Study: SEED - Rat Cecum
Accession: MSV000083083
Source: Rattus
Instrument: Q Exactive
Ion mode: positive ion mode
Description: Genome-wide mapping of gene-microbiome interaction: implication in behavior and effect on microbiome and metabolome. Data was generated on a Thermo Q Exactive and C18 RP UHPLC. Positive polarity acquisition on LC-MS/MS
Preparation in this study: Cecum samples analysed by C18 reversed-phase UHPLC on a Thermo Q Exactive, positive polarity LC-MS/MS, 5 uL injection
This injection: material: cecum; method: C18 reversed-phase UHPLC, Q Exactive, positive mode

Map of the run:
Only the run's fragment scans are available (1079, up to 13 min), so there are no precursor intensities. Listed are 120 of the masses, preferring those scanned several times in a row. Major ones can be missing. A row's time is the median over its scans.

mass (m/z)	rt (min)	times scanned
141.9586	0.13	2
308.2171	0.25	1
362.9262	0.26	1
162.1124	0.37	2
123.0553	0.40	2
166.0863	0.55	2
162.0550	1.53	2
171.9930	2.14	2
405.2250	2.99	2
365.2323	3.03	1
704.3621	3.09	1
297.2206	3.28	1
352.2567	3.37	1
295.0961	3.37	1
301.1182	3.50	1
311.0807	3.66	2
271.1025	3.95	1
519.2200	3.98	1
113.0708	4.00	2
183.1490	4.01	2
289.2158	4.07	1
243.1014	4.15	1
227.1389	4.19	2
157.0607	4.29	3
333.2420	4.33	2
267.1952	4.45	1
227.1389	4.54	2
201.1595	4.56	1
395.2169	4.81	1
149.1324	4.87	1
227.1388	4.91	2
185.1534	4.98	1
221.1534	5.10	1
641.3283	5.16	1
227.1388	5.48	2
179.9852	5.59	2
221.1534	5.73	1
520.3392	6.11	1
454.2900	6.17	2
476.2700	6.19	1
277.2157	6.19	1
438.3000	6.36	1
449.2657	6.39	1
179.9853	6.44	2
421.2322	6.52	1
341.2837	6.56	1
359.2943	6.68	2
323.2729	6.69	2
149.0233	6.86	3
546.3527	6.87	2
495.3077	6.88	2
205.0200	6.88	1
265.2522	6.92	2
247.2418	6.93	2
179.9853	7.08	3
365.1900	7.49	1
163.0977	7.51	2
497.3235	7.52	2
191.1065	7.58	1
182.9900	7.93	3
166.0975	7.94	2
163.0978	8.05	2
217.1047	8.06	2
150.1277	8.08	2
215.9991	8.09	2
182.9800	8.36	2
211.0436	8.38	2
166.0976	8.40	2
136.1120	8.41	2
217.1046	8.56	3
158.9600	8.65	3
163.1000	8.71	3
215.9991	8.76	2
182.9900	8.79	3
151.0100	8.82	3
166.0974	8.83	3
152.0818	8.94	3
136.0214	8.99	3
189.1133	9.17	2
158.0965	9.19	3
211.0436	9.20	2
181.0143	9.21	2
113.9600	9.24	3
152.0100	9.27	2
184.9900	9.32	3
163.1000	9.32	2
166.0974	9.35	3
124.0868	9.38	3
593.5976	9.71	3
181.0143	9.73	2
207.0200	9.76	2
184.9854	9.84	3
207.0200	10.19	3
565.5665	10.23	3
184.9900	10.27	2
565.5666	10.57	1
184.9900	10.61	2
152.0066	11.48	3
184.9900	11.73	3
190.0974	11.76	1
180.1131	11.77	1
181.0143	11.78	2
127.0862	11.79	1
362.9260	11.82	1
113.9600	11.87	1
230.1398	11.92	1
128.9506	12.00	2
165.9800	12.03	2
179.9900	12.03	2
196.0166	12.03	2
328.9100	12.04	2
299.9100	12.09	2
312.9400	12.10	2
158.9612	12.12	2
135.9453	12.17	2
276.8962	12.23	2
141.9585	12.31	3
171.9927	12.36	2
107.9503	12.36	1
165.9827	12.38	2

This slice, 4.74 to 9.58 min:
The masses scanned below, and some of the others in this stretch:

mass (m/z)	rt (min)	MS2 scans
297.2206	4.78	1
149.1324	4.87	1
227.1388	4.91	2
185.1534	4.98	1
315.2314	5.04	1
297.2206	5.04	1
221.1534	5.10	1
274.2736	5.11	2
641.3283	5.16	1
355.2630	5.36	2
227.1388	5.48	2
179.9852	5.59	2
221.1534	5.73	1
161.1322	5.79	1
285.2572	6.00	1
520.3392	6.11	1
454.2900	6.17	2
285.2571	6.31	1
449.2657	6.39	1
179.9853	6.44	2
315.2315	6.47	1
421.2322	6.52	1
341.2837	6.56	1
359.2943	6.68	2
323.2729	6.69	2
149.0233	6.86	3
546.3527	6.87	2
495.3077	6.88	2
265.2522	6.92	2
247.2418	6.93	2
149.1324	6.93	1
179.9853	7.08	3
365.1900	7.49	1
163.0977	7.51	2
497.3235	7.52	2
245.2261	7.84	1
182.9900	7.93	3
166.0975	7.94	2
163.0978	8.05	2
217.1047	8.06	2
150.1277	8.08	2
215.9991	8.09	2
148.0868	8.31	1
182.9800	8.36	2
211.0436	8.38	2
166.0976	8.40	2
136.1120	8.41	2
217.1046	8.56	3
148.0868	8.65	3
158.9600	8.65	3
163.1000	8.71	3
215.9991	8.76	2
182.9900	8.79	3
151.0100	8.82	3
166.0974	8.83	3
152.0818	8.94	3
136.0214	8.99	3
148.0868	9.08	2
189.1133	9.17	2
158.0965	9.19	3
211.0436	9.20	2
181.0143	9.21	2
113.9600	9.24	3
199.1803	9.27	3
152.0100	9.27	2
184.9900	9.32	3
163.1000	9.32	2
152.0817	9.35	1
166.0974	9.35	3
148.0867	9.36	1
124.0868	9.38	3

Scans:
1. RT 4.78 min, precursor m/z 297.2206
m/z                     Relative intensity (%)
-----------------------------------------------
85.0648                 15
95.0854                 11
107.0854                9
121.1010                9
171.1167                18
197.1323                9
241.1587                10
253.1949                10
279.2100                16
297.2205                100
Ion formula C21H29O+; adduct and structure open. Class: Steroids and steroid derivatives.
Annotated peaks:
  297.2205 precursor
  279.2100 C21H27+ loss of H2O
  253.1949 C19H25+ loss of C2H4O
  241.1587 C17H21O+ loss of C4H8
  197.1323 C15H17+
  171.1167 C13H15+
  121.1010 C9H13+
  107.0854 C8H11+
  95.0854 C7H11+
  85.0648 C5H9O+

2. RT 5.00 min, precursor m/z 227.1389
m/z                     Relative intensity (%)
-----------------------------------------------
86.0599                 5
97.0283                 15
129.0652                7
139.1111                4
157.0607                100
C11H19N2O3+; most likely C11H18N2O3 as [M+H]+. No structure assigned. Class: Azolidines.
Annotated peaks:
  157.0607 C6H9N2O3+ loss of C5H10
  139.1111 C9H15O+ loss of C2H4N2O2
  129.0652 C5H9N2O2+ loss of C6H10O
  97.0283 C5H5O2+
  86.0599 C4H8NO+

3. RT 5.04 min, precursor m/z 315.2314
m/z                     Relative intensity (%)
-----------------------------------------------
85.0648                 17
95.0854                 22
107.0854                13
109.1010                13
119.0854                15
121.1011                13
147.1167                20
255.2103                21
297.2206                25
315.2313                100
Ion formula C21H31O2+; adduct and structure open. Class: Steroids and steroid derivatives.
Annotated peaks:
  315.2313 precursor
  297.2206 C21H29O+ loss of H2O
  255.2103 C19H27+ loss of C2H4O2
  147.1167 C11H15+
  121.1011 C9H13+
  119.0854 C9H11+
  109.1010 C8H13+
  107.0854 C8H11+
  95.0854 C7H11+
  85.0648 C5H9O+
Candidates, with the chance of each:
  37% 5beta-pregn-11-ene-3,20-dione, CC(=O)C1CCC2C3CCC4CC(=O)CCC4(C)C3C=CC12C as [M+H]+
  4% 5beta-dihydrodeoxycorticosterone, CC12CCC(=O)CC1CCC1C2CCC2(C)C(C(=O)CO)CCC12 as [M+H-H2O]+
  59% none of these

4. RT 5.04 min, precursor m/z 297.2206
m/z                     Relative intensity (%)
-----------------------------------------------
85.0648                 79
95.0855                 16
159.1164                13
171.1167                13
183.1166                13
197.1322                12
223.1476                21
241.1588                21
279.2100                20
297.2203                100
Ion formula C21H29O+; adduct and structure open. Class: Steroids and steroid derivatives.
Annotated peaks:
  297.2203 precursor
  279.2100 C21H27+ loss of H2O
  241.1588 C17H21O+ loss of C4H8
  223.1476 C17H19+ loss of C4H10O
  197.1322 C15H17+
  183.1166 C14H15+
  171.1167 C13H15+
  159.1164 C12H15+
  95.0855 C7H11+
  85.0648 C5H9O+

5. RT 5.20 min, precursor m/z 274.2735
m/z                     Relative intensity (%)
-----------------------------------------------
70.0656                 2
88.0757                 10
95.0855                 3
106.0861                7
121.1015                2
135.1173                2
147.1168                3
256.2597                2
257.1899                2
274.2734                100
Ion formula C16H36NO2+; adduct and structure open. Class: Fatty Acyls.
Annotated peaks:
  274.2734 precursor
  135.1173 C10H15+
  121.1015 C9H13+
  95.0855 C7H11+

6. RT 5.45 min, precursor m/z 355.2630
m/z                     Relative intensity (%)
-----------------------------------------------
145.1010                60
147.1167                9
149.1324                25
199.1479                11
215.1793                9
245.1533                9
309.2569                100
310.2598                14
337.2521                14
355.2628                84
Ion formula C24H35O2+; adduct and structure open. Class: Steroids and steroid derivatives.
Annotated peaks:
  355.2628 precursor
  337.2521 C24H33O+ loss of H2O
  309.2569 C23H33+ loss of CH2O2
  245.1533 C16H21O2+
  215.1793 C16H23+
  199.1479 C15H19+
  149.1324 C11H17+
  147.1167 C11H15+
  145.1010 C11H13+

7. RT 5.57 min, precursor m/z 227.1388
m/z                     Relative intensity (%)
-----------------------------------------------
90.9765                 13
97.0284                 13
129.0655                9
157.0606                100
C11H19N2O3+; most likely C11H18N2O3 as [M+H]+. No structure assigned.
Annotated peaks:
  157.0606 C6H9N2O3+ loss of C5H10
  129.0655 C5H9N2O2+ loss of C6H10O
  97.0284 C5H5O2+

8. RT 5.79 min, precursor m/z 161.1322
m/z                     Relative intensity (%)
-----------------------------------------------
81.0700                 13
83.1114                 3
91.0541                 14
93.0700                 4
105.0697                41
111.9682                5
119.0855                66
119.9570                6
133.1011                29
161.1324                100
Ion formula C12H17+; adduct and structure open.
Annotated peaks:
  161.1324 precursor
  133.1011 C10H13+ loss of C2H4
  119.0855 C9H11+ loss of C3H6
  105.0697 C8H9+ loss of C4H8
  93.0700 C7H9+ loss of C5H8
  91.0541 C7H7+ loss of C5H10
  81.0700 C6H9+ loss of C6H8

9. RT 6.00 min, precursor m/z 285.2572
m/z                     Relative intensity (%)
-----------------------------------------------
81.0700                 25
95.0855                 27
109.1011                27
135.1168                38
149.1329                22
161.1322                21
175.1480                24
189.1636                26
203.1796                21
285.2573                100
Ion formula C21H33+; adduct and structure open. Class: Steroids and steroid derivatives.
Annotated peaks:
  285.2573 precursor
  203.1796 C15H23+ loss of C6H10
  189.1636 C14H21+ loss of C7H12
  175.1480 C13H19+
  161.1322 C12H17+
  149.1329 C11H17+
  135.1168 C10H15+
  109.1011 C8H13+
  95.0855 C7H11+
  81.0700 C6H9+
Candidates, with the chance of each:
  46% pregnanediol, CC(O)C1CCC2C3CCC4CC(O)CCC4(C)C3CCC12C as [M+H-2H2O]+
  4% 5alpha-pregnene-3beta-ol, C=CC1CCC2C3CCC4CC(O)CCC4(C)C3CCC12C as [M+H-H2O]+
  50% none of these

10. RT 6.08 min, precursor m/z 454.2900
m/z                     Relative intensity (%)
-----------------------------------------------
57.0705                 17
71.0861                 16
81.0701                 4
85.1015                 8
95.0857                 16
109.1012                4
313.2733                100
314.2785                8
Ion formula C21H45NO7P+; adduct and structure open. Class: Glycerophospholipids.
Annotated peaks:
  313.2733 C19H37O3+
  109.1012 C8H13+
  95.0857 C7H11+
  85.1015 C6H13+
  81.0701 C6H9+
  71.0861 C5H11+
  57.0705 C4H9+

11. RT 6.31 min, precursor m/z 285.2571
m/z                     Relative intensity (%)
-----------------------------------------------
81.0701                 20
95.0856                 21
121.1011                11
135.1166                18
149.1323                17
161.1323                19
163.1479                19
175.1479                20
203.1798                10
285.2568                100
Ion formula C21H33+; adduct and structure open. Class: Steroids and steroid derivatives.
Annotated peaks:
  285.2568 precursor
  203.1798 C15H23+ loss of C6H10
  175.1479 C13H19+
  163.1479 C12H19+
  161.1323 C12H17+
  149.1323 C11H17+
  135.1166 C10H15+
  121.1011 C9H13+
  95.0856 C7H11+
  81.0701 C6H9+
Candidates, with the chance of each:
  46% pregnanediol, CC(O)C1CCC2C3CCC4CC(O)CCC4(C)C3CCC12C as [M+H-2H2O]+
  4% 5alpha-pregnene-3beta-ol, C=CC1CCC2C3CCC4CC(O)CCC4(C)C3CCC12C as [M+H-H2O]+
  50% none of these

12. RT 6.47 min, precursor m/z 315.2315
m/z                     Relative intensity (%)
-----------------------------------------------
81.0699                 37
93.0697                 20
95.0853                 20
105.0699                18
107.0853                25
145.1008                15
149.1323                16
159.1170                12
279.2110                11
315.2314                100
Ion formula C21H31O2+; adduct and structure open. Class: Steroids and steroid derivatives.
Annotated peaks:
  315.2314 precursor
  279.2110 C21H27+ loss of 2 H2O
  159.1170 C12H15+
  149.1323 C11H17+
  145.1008 C11H13+
  107.0853 C8H11+
  105.0699 C8H9+
  95.0853 C7H11+
  93.0697 C7H9+
  81.0699 C6H9+

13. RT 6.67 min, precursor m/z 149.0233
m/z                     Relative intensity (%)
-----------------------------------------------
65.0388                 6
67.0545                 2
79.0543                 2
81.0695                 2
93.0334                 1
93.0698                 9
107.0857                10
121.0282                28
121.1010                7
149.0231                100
Ion formula C8H5O3+; adduct and structure open.
Annotated peaks:
  149.0231 precursor
  121.0282 C7H5O2+ loss of CO
  93.0334 C6H5O+ loss of C2O2
  65.0388 C5H5+ loss of C3O3

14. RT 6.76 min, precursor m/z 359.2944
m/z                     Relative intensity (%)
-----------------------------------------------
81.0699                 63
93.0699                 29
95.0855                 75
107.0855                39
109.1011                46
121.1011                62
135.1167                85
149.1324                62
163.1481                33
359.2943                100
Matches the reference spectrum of Lithocholic acid. Formula C24H40O3, ion [M+H-H2O]+, structure CC(CCC(=O)O)C1CCC2C3CCC4CC(O)CCC4(C)C3CCC12C. Belongs to Steroids and steroid derivatives.
Annotated peaks:
  359.2943 precursor
  163.1481 C12H19+
  149.1324 C11H17+
  135.1167 C10H15+
  121.1011 C9H13+
  109.1011 C8H13+
  107.0855 C8H11+
  95.0855 C7H11+
  93.0699 C7H9+
  81.0699 C6H9+

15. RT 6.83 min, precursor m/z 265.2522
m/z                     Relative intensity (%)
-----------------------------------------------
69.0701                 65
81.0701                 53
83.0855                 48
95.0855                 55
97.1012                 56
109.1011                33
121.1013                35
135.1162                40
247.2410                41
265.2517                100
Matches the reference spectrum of FA 18:1: C18H34O2, ion [M+H-H2O]+. Belongs to fatty acid.
Annotated peaks:
  265.2517 precursor
  247.2410 C18H31+ loss of H2O
  135.1162 C10H15+
  121.1013 C9H13+
  109.1011 C8H13+
  97.1012 C7H13+
  95.0855 C7H11+
  83.0855 C6H11+
  81.0701 C6H9+
  69.0701 C5H9+

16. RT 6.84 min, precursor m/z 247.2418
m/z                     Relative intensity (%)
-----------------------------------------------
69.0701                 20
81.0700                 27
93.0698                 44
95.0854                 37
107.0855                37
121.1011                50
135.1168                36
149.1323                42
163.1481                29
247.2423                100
Elutes with scan 15, and together they fit one molecule, C18H34O2, as [M+H-H2O]+ there and [M+H-2H2O]+ here. That would make the ion C18H31+.
Annotated peaks:
  247.2423 precursor
  163.1481 C12H19+ loss of C6H12
  149.1323 C11H17+ loss of C7H14
  135.1168 C10H15+
  121.1011 C9H13+
  107.0855 C8H11+
  95.0854 C7H11+
  93.0698 C7H9+
  81.0700 C6H9+
  69.0701 C5H9+

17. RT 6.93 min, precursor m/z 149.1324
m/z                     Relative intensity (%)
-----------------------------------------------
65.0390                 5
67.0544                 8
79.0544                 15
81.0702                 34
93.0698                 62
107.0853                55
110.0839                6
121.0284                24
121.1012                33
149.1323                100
Ion formula C11H17+; adduct and structure open.
Annotated peaks:
  149.1323 precursor
  121.1012 C9H13+ loss of C2H4
  107.0853 C8H11+ loss of C3H6
  93.0698 C7H9+ loss of C4H8
  81.0702 C6H9+ loss of C5H8
  79.0544 C6H7+ loss of C5H10
  67.0544 C5H7+ loss of C6H10
  65.0390 C5H5+ loss of C6H12

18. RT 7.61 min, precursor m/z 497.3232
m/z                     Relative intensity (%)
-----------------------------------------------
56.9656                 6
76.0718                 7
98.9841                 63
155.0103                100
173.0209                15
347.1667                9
[M+H]+ of LPG O-18:1, C24H49O8P.
Annotated peaks:
  173.0209 C3H10O6P+
  155.0103 C3H8O5P+
  98.9841 H4O4P+

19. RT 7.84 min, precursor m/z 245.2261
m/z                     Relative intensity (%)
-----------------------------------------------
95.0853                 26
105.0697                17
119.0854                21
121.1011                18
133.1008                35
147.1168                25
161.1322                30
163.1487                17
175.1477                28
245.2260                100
Ion formula C18H29+; adduct and structure open.
Annotated peaks:
  245.2260 precursor
  175.1477 C13H19+ loss of C5H10
  163.1487 C12H19+ loss of C6H10
  161.1322 C12H17+ loss of C6H12
  147.1168 C11H15+ loss of C7H14
  133.1008 C10H13+
  121.1011 C9H13+
  119.0854 C9H11+
  105.0697 C8H9+
  95.0853 C7H11+

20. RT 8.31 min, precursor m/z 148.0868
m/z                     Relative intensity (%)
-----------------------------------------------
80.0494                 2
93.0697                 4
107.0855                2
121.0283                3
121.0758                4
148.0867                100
C8H10N3+; most likely C8H9N3 as [M+H]+. No structure assigned.
Annotated peaks:
  148.0867 precursor
  121.0758 C7H9N2+ loss of HCN
  93.0697 C7H9+ loss of CHN3
  80.0494 C5H6N+ loss of C3H4N2
Candidates for C8H9N3 [M+H]+, with the chance of each:
  11% 5,7-dimethyl-6H-pyrrolo[3,4-d]pyridazine, Cc1[nH]c(C)c2cnncc12
  5% N-(5-prop-1-en-2-ylpyridazin-4-yl)methanimine, C=Nc1cnncc1C(=C)C
  84% none of these

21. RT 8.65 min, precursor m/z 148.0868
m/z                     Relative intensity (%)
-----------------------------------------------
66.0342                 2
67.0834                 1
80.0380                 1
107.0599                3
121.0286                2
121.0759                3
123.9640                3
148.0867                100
Ion formula C8H10N3+; adduct and structure open.
Annotated peaks:
  148.0867 precursor
  121.0759 C7H9N2+ loss of HCN
  107.0599 C6H7N2+ loss of C2H3N
  66.0342 C4H4N+ loss of C4H6N2

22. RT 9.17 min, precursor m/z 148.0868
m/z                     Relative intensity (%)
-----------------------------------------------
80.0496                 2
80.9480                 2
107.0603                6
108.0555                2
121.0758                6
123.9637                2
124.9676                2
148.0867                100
Ion formula C8H10N3+; adduct and structure open.
Annotated peaks:
  148.0867 precursor
  121.0758 C7H9N2+ loss of HCN
  108.0555 C5H6N3+ loss of C3H4
  107.0603 C6H7N2+ loss of C2H3N
  80.0496 C5H6N+ loss of C3H4N2

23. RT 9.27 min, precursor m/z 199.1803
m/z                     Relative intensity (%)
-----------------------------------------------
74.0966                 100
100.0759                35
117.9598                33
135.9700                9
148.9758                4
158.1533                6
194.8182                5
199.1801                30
C11H23N2O+; most likely C11H22N2O as [M+H]+. No structure assigned. Class: Organic carbonic acids and derivatives.
Annotated peaks:
  199.1801 precursor
  158.1533 C9H20NO+ loss of C2H3N
  100.0759 C5H10NO+ loss of C6H13N
  74.0966 C4H12N+
Candidates for C11H22N2O [M+H]+, with the chance of each:
  35% 3-cyclohexyl-1,1-diethylurea, CCN(CC)C(=O)NC1CCCCC1
  65% none of these

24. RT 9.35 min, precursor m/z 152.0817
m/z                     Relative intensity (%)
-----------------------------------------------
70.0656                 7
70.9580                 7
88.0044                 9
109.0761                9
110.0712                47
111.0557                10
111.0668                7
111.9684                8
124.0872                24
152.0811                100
Ion formula C7H10N3O+; adduct and structure open.
Annotated peaks:
  152.0811 precursor
  124.0872 C6H10N3+ loss of CO
  111.0557 C5H7N2O+ loss of C2H3N
  110.0712 C5H8N3+ loss of C2H2O
  109.0761 C6H9N2+ loss of HNCO
  70.0656 C4H8N+ loss of C3H2N2O

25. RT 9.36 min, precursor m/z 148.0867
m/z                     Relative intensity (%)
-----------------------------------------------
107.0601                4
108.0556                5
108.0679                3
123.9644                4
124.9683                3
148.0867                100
Ion formula C8H10N3+; adduct and structure open.
Annotated peaks:
  148.0867 precursor
  108.0679 C6H8N2+•
  108.0556 C5H6N3+ loss of C3H4
  107.0601 C6H7N2+ loss of C2H3N

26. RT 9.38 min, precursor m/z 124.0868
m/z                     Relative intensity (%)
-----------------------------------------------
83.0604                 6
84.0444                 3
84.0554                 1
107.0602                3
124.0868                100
Ion formula C6H10N3+; adduct and structure open. Class: Diazines.
Annotated peaks:
  124.0868 precursor
  107.0602 C6H7N2+ loss of NH3
  84.0554 C3H6N3+ loss of C3H4
  83.0604 C4H7N2+ loss of C2H3N

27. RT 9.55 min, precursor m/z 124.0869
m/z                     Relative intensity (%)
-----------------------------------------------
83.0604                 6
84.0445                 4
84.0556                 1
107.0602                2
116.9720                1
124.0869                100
Ion formula C6H10N3+; adduct and structure open. Class: Diazines.
Annotated peaks:
  124.0869 precursor
  107.0602 C6H7N2+ loss of NH3
  84.0556 C3H6N3+ loss of C3H4
  83.0604 C4H7N2+ loss of C2H3N

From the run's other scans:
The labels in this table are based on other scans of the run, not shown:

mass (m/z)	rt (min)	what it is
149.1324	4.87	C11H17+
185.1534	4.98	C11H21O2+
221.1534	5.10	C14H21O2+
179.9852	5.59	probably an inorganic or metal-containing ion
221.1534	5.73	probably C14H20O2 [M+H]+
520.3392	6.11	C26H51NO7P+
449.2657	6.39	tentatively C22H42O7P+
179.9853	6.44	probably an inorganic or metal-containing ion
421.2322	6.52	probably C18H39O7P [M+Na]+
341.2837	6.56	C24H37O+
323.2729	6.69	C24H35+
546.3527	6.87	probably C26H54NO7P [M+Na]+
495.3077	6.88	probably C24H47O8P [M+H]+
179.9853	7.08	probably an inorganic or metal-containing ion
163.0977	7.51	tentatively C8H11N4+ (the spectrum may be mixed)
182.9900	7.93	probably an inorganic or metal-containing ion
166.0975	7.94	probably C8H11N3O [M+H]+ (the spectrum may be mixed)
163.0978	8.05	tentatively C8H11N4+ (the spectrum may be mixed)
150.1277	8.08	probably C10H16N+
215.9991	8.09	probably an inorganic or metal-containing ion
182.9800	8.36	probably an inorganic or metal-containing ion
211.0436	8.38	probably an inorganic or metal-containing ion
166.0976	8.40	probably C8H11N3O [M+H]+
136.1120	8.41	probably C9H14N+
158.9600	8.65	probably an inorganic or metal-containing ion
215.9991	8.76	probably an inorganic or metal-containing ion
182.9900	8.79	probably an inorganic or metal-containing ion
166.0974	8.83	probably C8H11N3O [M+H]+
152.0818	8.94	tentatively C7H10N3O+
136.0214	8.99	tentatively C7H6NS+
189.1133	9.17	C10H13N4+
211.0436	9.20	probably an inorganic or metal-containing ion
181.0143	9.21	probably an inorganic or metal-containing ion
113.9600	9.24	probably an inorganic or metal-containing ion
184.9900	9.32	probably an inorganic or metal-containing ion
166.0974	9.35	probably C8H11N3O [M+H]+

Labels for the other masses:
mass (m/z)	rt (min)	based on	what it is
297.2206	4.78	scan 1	C21H29O+
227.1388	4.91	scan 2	probably C11H18N2O3 [M+H]+
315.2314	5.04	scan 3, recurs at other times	C21H31O2+ (perhaps background, or a peak's tail)
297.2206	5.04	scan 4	C21H29O+
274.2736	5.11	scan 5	C16H36NO2+
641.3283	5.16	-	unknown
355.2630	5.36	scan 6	C24H35O2+
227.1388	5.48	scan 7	probably C11H18N2O3 [M+H]+
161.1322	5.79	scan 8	C12H17+
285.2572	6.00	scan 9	C21H33+
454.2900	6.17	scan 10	C21H45NO7P+
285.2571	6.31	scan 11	C21H33+
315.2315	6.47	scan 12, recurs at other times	C21H31O2+ (perhaps background, or a peak's tail)
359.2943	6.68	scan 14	putatively Lithocholic acid, C24H40O3 [M+H-H2O]+
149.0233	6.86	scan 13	C8H5O3+
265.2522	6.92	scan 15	putatively FA 18:1, C18H34O2 [M+H-H2O]+
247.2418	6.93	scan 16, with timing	probably [M+H-2H2O]+ of the molecule that gives 265.2522 (putatively FA 18:1)
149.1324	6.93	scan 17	C11H17+
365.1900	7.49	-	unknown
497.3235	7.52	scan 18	LPG O-18:1, C24H49O8P [M+H]+
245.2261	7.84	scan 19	C18H29+
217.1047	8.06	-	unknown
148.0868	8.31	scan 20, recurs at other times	probably C8H9N3 [M+H]+ (perhaps background, or a peak's tail)
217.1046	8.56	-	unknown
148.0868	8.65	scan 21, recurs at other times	C8H10N3+ (perhaps background, or a peak's tail)
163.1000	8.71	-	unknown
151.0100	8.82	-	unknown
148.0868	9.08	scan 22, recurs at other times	C8H10N3+ (perhaps background, or a peak's tail)
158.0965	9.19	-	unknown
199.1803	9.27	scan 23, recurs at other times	probably C11H22N2O [M+H]+ (perhaps background, or a peak's tail)
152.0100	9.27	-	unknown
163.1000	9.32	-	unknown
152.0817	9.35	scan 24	C7H10N3O+
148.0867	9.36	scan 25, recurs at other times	C8H10N3+ (perhaps background, or a peak's tail)
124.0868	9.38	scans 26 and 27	C6H10N3+

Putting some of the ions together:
- At 6.92 min, 2 masses probably come from one molecule, putatively FA 18:1 (C18H34O2): 265.2522 [M+H-H2O]+ and 247.2418 [M+H-2H2O]+.